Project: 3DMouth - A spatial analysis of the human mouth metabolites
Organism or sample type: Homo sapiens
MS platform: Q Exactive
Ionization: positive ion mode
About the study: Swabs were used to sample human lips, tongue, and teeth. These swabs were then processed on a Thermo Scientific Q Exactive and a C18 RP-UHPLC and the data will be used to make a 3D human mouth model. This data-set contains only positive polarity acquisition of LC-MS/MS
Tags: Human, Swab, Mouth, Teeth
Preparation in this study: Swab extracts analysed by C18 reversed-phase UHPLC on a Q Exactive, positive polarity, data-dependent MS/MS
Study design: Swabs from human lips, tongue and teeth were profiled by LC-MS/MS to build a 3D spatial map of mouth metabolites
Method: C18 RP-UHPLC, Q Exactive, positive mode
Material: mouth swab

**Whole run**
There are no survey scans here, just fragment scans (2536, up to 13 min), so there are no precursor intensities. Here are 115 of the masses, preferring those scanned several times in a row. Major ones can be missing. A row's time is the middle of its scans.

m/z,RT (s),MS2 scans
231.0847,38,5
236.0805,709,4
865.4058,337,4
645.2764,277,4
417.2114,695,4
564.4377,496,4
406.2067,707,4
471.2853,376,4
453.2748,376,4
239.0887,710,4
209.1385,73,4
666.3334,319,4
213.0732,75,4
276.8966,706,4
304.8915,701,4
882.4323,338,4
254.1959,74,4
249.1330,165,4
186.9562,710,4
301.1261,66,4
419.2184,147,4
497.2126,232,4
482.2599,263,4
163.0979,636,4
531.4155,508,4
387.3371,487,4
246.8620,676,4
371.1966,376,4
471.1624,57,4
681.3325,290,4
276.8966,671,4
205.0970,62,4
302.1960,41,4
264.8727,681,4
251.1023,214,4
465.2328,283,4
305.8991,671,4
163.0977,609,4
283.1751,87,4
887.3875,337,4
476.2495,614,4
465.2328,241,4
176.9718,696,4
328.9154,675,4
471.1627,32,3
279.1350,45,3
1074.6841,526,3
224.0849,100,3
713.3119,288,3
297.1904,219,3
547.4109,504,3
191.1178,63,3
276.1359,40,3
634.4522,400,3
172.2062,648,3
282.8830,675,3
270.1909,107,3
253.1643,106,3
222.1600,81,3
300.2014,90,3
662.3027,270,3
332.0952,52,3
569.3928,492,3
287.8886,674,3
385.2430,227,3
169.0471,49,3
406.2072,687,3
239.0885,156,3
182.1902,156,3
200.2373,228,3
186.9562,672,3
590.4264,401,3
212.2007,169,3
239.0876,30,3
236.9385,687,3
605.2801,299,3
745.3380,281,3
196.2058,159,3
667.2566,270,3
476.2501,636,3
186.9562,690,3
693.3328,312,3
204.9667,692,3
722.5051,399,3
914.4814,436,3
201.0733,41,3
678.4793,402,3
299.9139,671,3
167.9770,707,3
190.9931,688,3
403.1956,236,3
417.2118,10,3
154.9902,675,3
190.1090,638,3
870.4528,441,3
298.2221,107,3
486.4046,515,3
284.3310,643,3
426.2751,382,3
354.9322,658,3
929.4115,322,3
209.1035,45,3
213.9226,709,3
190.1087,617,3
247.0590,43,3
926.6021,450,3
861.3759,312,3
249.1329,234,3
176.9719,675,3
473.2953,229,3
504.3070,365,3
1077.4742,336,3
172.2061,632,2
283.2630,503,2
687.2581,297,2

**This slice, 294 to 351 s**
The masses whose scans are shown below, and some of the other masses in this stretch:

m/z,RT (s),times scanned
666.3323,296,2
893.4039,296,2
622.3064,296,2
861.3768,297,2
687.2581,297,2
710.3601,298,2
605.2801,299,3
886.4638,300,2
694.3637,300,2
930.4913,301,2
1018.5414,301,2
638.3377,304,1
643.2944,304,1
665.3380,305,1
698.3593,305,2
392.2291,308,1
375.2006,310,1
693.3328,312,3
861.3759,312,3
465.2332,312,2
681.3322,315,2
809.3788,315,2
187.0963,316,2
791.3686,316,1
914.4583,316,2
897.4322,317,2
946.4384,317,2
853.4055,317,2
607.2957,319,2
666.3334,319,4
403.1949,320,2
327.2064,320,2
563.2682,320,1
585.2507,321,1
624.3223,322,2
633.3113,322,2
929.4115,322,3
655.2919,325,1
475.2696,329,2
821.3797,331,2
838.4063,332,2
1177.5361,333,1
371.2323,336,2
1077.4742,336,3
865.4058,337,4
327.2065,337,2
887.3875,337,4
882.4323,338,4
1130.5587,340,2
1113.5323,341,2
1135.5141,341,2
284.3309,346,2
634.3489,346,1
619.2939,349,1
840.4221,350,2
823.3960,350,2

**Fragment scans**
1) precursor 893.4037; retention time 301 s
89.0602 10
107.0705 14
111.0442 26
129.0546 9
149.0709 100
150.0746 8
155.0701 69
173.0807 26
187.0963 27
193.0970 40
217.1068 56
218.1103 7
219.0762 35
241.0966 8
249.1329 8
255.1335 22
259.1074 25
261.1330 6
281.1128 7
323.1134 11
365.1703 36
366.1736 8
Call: Low-mass fragments fit 107.0705 C4H11O3+, 89.0602 C4H9O2+.

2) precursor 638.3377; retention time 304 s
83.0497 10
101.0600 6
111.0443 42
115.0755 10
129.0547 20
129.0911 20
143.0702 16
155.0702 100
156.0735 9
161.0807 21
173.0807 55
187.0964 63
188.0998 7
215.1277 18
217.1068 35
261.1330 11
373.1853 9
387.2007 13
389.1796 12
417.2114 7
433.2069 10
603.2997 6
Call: Candidate ion formulas, none certain: C29H52NO14+, score 0.34.

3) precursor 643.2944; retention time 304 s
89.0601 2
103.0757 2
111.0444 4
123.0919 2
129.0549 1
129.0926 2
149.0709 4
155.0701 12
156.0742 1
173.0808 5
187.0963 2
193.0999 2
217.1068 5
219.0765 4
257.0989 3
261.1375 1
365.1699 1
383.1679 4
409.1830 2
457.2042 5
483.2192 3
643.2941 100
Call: Low-mass fragments fit 129.0926 C7H13O2+, 123.0919 C7H11N2+, 89.0601 C4H9O2+. Often a marker: 89.0601 (polyethylene glycol unit); isomers are possible.

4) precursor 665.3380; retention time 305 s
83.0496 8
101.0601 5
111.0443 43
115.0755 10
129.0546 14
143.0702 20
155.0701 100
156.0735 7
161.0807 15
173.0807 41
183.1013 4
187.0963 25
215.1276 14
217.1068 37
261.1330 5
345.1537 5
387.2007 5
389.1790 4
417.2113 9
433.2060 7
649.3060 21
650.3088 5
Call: C31H53O15+; most likely C31H52O15 as [M+H]+. No structure assigned.
Annotated peaks: 649.3060 C30H49O15+ (loss of CH4); 433.2060 C20H33O10+; 417.2113 C20H33O9+; 387.2007 C19H31O8+; 345.1537 C16H25O8+; 261.1330 C12H21O6+; 215.1276 C11H19O4+; 187.0963 C9H15O4+; 161.0807 C7H13O4+; 143.0702 C7H11O3+; 129.0546 C6H9O3+; 115.0755 C6H11O2+; 111.0443 C6H7O2+; 101.0601 C5H9O2+; 83.0496 C5H7O+

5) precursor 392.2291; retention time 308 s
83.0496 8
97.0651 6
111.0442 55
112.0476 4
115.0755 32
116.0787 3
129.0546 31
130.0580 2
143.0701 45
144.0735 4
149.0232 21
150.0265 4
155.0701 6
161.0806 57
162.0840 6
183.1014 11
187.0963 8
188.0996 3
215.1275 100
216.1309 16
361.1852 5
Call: C18H34NO8+; most likely C18H30O8 as [M+NH4]+. No structure assigned.
Annotated peaks: 361.1852 C17H29O8+ (loss of CH5N); 215.1275 C11H19O4+; 187.0963 C9H15O4+; 183.1014 C10H15O3+; 161.0806 C7H13O4+; 149.0232 C8H5O3+; 143.0701 C7H11O3+; 129.0546 C6H9O3+; 115.0755 C6H11O2+; 111.0442 C6H7O2+; 97.0651 C6H9O+; 83.0496 C5H7O+
Ranked candidates for C18H30O8 [M+NH4]+: COC(=O)CCCCC(=O)OCCCCOC(=O)CCCCC(=O)OC 31%; something else 69%

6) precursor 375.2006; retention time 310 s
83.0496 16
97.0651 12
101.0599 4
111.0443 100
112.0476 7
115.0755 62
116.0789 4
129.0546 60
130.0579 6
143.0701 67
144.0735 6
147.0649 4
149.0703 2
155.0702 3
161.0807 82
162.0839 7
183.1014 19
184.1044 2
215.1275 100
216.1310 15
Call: Comes out with scan 5, and together they fit one molecule, C18H30O8, as [M+NH4]+ there and [M+H]+ here. That would make the ion C18H31O8+.
Annotated peaks: 215.1275 C11H19O4+; 183.1014 C10H15O3+; 161.0807 C7H13O4+; 143.0701 C7H11O3+; 129.0546 C6H9O3+; 115.0755 C6H11O2+; 111.0443 C6H7O2+; 101.0599 C5H9O2+; 97.0651 C6H9O+; 83.0496 C5H7O+
Ranked candidates for C18H30O8 [M+H]+: COC(=O)CCCCC(=O)OCCCCOC(=O)CCCCC(=O)OC 16%; something else 84%

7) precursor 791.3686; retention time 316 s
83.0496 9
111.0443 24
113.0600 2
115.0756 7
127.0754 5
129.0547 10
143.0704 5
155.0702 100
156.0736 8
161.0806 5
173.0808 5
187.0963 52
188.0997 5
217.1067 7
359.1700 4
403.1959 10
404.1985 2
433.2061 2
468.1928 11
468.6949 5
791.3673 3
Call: Tentative composition C37H59O18+.
Annotated peaks: 791.3673 C37H59O18+ precursor; 403.1959 C19H31O9+; 187.0963 C9H15O4+; 161.0806 C7H13O4+; 143.0704 C7H11O3+; 129.0547 C6H9O3+; 127.0754 C7H11O2+; 115.0756 C6H11O2+; 111.0443 C6H7O2+; 83.0496 C5H7O+

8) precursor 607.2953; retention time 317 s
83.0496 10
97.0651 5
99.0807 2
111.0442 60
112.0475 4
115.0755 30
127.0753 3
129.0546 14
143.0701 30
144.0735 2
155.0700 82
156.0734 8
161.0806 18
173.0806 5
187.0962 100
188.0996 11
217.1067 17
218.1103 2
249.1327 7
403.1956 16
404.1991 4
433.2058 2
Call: C28H47O14+; most likely C28H46O14 as [M+H]+. No structure assigned. Likely class: Carboxylic acids and derivatives.
Annotated peaks: 403.1956 C19H31O9+; 249.1327 C11H21O6+; 187.0962 C9H15O4+; 161.0806 C7H13O4+; 143.0701 C7H11O3+; 129.0546 C6H9O3+; 115.0755 C6H11O2+; 111.0442 C6H7O2+; 97.0651 C6H9O+; 83.0496 C5H7O+
Ranked candidates for C28H46O14 [M+H]+: COC(=O)CCCCC(=O)OCCOCCOC(=O)CCCCC(=O)OCCOCCOC(=O)CCCCC(=O)OC (in silico) 12%; something else 88%

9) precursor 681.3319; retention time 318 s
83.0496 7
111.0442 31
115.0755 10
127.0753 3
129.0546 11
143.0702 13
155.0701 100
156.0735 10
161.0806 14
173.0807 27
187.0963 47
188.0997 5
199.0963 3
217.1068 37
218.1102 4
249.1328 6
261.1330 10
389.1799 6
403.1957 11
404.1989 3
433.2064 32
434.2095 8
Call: C31H53O16+; most likely C31H52O16 as [M+H]+. No structure assigned. Likely class: Carboxylic acids and derivatives.
Annotated peaks: 433.2064 C20H33O10+; 403.1957 C19H31O9+; 389.1799 C18H29O9+; 261.1330 C12H21O6+; 249.1328 C11H21O6+; 187.0963 C9H15O4+; 161.0806 C7H13O4+; 143.0702 C7H11O3+; 129.0546 C6H9O3+; 115.0755 C6H11O2+; 111.0442 C6H7O2+; 83.0496 C5H7O+

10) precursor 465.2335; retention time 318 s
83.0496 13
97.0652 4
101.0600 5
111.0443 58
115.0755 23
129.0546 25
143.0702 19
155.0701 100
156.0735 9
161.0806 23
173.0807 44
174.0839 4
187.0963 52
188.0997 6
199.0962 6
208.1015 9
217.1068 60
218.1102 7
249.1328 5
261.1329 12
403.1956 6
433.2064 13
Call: C21H37O11+; most likely C21H36O11 as [M+H]+. No structure assigned. Likely class: Carboxylic acids and derivatives.
Annotated peaks: 433.2064 C20H33O10+ (loss of CH4O); 403.1956 C19H31O9+ (loss of C2H6O2); 261.1329 C12H21O6+; 249.1328 C11H21O6+; 199.0962 C10H15O4+; 187.0963 C9H15O4+; 161.0806 C7H13O4+; 143.0702 C7H11O3+; 129.0546 C6H9O3+; 115.0755 C6H11O2+; 111.0443 C6H7O2+; 101.0600 C5H9O2+; 83.0496 C5H7O+

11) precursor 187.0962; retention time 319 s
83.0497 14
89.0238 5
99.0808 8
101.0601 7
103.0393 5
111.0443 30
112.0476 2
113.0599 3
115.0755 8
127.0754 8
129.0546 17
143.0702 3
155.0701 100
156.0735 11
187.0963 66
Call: The ion is C9H15O4+. May be an in-source fragment.
Annotated peaks: 187.0963 C9H15O4+ precursor; 129.0546 C6H9O3+ (loss of C3H6O); 127.0754 C7H11O2+ (loss of C2H4O2); 115.0755 C6H11O2+ (loss of C3H4O2); 111.0443 C6H7O2+ (loss of C3H8O2); 103.0393 C4H7O3+ (loss of C5H8O); 101.0601 C5H9O2+ (loss of C4H6O2); 99.0808 C6H11O+ (loss of C3H4O3); 89.0238 C3H5O3+ (loss of C6H10O); 83.0497 C5H7O+

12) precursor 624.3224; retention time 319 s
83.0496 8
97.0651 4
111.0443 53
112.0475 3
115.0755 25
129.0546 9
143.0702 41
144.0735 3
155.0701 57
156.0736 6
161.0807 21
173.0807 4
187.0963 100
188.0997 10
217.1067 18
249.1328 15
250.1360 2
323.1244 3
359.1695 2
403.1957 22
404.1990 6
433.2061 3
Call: Appears at about the same time as scan 8, and together they fit one molecule, C28H46O14, as [M+H]+ there and [M+NH4]+ here. That would make the ion C28H50NO14+.
Annotated peaks: 403.1957 C19H31O9+; 249.1328 C11H21O6+; 187.0963 C9H15O4+; 161.0807 C7H13O4+; 143.0702 C7H11O3+; 129.0546 C6H9O3+; 115.0755 C6H11O2+; 111.0443 C6H7O2+; 97.0651 C6H9O+; 83.0496 C5H7O+

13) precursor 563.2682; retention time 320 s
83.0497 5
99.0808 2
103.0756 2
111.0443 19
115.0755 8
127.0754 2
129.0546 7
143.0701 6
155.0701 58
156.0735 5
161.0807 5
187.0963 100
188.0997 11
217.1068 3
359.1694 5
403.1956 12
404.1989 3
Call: Tentative composition C26H43O13+. This ion alone may not settle the call.
Annotated peaks: 403.1956 C19H31O9+; 359.1694 C17H27O8+; 187.0963 C9H15O4+; 161.0807 C7H13O4+; 143.0701 C7H11O3+; 129.0546 C6H9O3+; 115.0755 C6H11O2+; 111.0443 C6H7O2+; 83.0497 C5H7O+

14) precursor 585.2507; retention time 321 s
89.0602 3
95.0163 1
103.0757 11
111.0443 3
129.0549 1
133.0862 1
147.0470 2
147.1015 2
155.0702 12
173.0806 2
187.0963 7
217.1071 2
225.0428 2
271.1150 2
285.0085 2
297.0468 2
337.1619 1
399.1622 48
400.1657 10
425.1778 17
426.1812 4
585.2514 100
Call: Tentative composition C26H42NaO13+. This ion alone may not settle the call.
Annotated peaks: 585.2514 C26H42NaO13+ precursor; 425.1778 C19H30NaO9+; 399.1622 C17H28NaO9+; 187.0963 C9H15O4+; 147.1015 C7H15O3+; 111.0443 C6H7O2+; 103.0757 C5H11O2+; 89.0602 C4H9O2+

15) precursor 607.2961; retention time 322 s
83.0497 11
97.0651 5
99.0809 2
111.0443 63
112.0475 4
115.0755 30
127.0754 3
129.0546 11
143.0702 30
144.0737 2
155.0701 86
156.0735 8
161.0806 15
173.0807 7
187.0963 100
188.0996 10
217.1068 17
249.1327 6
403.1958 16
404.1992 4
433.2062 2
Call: C28H47O14+; most likely C28H46O14 as [M+H]+. No structure assigned. Likely class: Carboxylic acids and derivatives.
Annotated peaks: 403.1958 C19H31O9+; 249.1327 C11H21O6+; 187.0963 C9H15O4+; 161.0806 C7H13O4+; 143.0702 C7H11O3+; 129.0546 C6H9O3+; 115.0755 C6H11O2+; 111.0443 C6H7O2+; 97.0651 C6H9O+; 83.0497 C5H7O+
Ranked candidates for C28H46O14 [M+H]+: COC(=O)CCCCC(=O)OCCOCCOC(=O)CCCCC(=O)OCCOCCOC(=O)CCCCC(=O)OC (in silico) 12%; something else 88%

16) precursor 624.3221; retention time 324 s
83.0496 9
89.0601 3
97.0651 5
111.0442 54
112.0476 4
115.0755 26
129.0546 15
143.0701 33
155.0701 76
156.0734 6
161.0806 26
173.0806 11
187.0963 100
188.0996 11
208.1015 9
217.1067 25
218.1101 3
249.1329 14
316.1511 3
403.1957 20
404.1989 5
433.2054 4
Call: Elutes with scan 8, and together they fit one molecule, C28H46O14, as [M+H]+ there and [M+NH4]+ here. So this ion is probably C28H50NO14+.
Annotated peaks: 403.1957 C19H31O9+; 249.1329 C11H21O6+; 187.0963 C9H15O4+; 161.0806 C7H13O4+; 143.0701 C7H11O3+; 129.0546 C6H9O3+; 115.0755 C6H11O2+; 111.0442 C6H7O2+; 97.0651 C6H9O+; 83.0496 C5H7O+

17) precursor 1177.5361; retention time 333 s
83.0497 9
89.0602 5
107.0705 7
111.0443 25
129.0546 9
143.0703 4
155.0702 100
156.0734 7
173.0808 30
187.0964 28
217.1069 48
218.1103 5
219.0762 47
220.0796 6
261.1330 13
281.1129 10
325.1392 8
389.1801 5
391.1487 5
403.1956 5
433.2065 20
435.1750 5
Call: Low-mass fragments fit 107.0705 C4H11O3+, 89.0602 C4H9O2+.

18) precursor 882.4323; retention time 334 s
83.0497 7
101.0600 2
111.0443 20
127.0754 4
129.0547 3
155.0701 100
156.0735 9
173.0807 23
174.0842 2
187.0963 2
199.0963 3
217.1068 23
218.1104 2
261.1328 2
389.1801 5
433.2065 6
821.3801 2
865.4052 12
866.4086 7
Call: C40H68NO20+; most likely C40H64O20 as [M+NH4]+. No structure assigned.
Annotated peaks: 866.4086 C39H64NO20+ (loss of CH4); 865.4052 C40H65O20+ (loss of NH3); 433.2065 C20H33O10+; 389.1801 C18H29O9+; 127.0754 C7H11O2+; 111.0443 C6H7O2+; 83.0497 C5H7O+

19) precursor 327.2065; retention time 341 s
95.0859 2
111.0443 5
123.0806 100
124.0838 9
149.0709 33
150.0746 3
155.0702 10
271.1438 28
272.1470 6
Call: C20H27N2O2+; most likely C20H26N2O2 as [M+H]+. No structure assigned. Likely class: Benzene and substituted derivatives.
Annotated peaks: 271.1438 C16H19N2O2+ (loss of C4H8); 149.0709 C8H9N2O+; 123.0806 C8H11O+; 111.0443 C6H7O2+

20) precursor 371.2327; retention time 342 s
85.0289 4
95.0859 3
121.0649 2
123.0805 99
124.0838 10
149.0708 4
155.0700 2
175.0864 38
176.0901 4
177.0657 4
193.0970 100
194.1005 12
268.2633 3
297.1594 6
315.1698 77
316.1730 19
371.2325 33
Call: C22H31N2O3+; most likely C22H30N2O3 as [M+H]+. No structure assigned.
Annotated peaks: 371.2325 C22H31N2O3+ precursor; 315.1698 C18H23N2O3+ (loss of C4H8); 297.1594 C18H21N2O2+ (loss of C4H10O); 193.0970 C10H13N2O2+; 177.0657 C9H9N2O2+; 175.0864 C10H11N2O+; 149.0708 C8H9N2O+; 123.0805 C8H11O+

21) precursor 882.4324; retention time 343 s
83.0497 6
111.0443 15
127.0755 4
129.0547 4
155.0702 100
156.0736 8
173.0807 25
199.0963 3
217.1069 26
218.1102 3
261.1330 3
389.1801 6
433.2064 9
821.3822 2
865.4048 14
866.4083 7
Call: C40H68NO20+; most likely C40H64O20 as [M+NH4]+. No structure assigned.
Annotated peaks: 866.4083 C39H64NO20+ (loss of CH4); 865.4048 C40H65O20+ (loss of NH3); 433.2064 C20H33O10+; 389.1801 C18H29O9+; 129.0547 C6H9O3+; 111.0443 C6H7O2+; 83.0497 C5H7O+

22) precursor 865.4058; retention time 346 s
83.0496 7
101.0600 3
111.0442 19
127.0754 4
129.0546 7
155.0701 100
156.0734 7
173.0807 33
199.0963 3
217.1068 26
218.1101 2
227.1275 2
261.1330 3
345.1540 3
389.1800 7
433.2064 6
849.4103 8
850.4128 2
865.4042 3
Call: Elutes with scan 18, and together they fit one molecule, C40H64O20, as [M+NH4]+ there and [M+H]+ here. The ion is then C40H65O20+.
Annotated peaks: 865.4042 C40H65O20+ precursor; 433.2064 C20H33O10+; 389.1800 C18H29O9+; 129.0546 C6H9O3+; 111.0442 C6H7O2+; 83.0496 C5H7O+
Ranked candidates for C40H64O20 [M+H]+: O=C1CCCCC(=O)OCCOCCOC(=O)CCCCC(=O)OCCOCCOC(=O)CCCCC(=O)OCCOCCOC(=O)CCCCC(=O)OCCOCCO1 (in silico) 20%; something else 80%

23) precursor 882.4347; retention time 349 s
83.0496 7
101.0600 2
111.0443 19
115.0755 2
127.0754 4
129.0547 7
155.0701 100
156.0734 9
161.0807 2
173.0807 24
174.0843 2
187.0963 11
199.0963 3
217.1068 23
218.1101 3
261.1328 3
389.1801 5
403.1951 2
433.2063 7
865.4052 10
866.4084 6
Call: C40H68NO20+; most likely C40H64O20 as [M+NH4]+. No structure assigned.
Annotated peaks: 866.4084 C39H64NO20+ (loss of CH4); 865.4052 C40H65O20+ (loss of NH3); 433.2063 C20H33O10+; 389.1801 C18H29O9+; 187.0963 C9H15O4+; 129.0547 C6H9O3+; 127.0754 C7H11O2+; 111.0443 C6H7O2+; 83.0496 C5H7O+

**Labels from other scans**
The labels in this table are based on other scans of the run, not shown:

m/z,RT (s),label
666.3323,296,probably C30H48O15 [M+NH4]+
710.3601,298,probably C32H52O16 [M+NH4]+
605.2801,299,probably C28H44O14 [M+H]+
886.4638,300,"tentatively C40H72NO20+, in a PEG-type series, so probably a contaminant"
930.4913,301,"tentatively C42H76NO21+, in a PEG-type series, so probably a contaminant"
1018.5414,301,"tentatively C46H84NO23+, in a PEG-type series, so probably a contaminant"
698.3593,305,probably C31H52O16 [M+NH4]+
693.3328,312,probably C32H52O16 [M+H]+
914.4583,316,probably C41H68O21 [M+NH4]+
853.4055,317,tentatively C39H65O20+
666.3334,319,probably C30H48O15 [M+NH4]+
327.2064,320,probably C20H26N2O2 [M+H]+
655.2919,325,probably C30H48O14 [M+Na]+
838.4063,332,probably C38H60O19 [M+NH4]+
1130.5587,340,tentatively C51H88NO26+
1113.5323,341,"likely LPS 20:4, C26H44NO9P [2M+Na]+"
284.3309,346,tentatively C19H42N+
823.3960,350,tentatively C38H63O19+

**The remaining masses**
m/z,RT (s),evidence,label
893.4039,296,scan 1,unknown
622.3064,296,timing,probably [M+NH4]+ of the molecule that gives 605.2801 (C28H44O14)
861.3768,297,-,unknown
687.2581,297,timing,probably [M+K]+ of the molecule that gives 666.3323 (C30H48O15)
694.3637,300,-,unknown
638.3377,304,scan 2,unknown
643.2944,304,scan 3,unknown
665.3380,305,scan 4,probably C31H52O15 [M+H]+
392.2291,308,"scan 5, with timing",probably [M+NH4]+ of the molecule that gives 375.2006 (C18H30O8)
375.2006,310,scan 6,probably C18H30O8 [M+H]+
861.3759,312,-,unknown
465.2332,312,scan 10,probably C21H36O11 [M+H]+
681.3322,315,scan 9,probably C31H52O16 [M+H]+
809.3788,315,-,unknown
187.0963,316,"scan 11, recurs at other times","C9H15O4+ (perhaps background, or a peak's tail)"
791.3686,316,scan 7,tentatively C37H59O18+
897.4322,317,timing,probably [M+H]+ of the molecule that gives 914.4583 (C41H68O21)
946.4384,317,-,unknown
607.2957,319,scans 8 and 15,probably C28H46O14 [M+H]+
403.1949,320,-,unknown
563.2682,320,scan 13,tentatively C26H43O13+
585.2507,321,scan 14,tentatively C26H42NaO13+
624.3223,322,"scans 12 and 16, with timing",probably [M+NH4]+ of the molecule that gives 607.2957 (C28H46O14)
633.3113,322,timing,probably [M+H]+ of the molecule that gives 655.2919 (C30H48O14)
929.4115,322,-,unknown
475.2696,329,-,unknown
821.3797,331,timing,probably [M+H]+ of the molecule that gives 838.4063 (C38H60O19)
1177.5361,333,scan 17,unknown
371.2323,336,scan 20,probably C22H30N2O3 [M+H]+
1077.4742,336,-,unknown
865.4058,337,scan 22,probably C40H64O20 [M+H]+
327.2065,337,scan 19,probably C20H26N2O2 [M+H]+
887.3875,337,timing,probably [M+Na]+ of the molecule that gives 865.4058 (C40H64O20)
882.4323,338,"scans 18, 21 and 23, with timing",probably [M+NH4]+ of the molecule that gives 865.4058 (C40H64O20)
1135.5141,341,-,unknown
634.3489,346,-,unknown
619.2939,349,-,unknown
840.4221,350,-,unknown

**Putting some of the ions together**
- At 296 s, 2 masses probably come from one molecule, C30H48O15: 666.3323 [M+NH4]+ and 687.2581 [M+K]+.
- At 299 s, 2 masses probably come from one molecule, C28H44O14: 605.2801 [M+H]+ and 622.3064 [M+NH4]+.
- At 310 s, 2 masses probably come from one molecule, C18H30O8: 375.2006 [M+H]+ and 392.2291 [M+NH4]+.
- At 316 s, 2 masses probably come from one molecule, C41H68O21: 914.4583 [M+NH4]+ and 897.4322 [M+H]+.
- At 319 s, 2 masses probably come from one molecule, C28H46O14: 607.2957 [M+H]+ and 624.3223 [M+NH4]+.
- At 325 s, 2 masses probably come from one molecule, C30H48O14: 655.2919 [M+Na]+ and 633.3113 [M+H]+.
- At 332 s, 2 masses probably come from one molecule, C38H60O19: 838.4063 [M+NH4]+ and 821.3797 [M+H]+.
- At 337 s, 3 masses probably come from one molecule, C40H64O20: 865.4058 [M+H]+, 887.3875 [M+Na]+ and 882.4323 [M+NH4]+.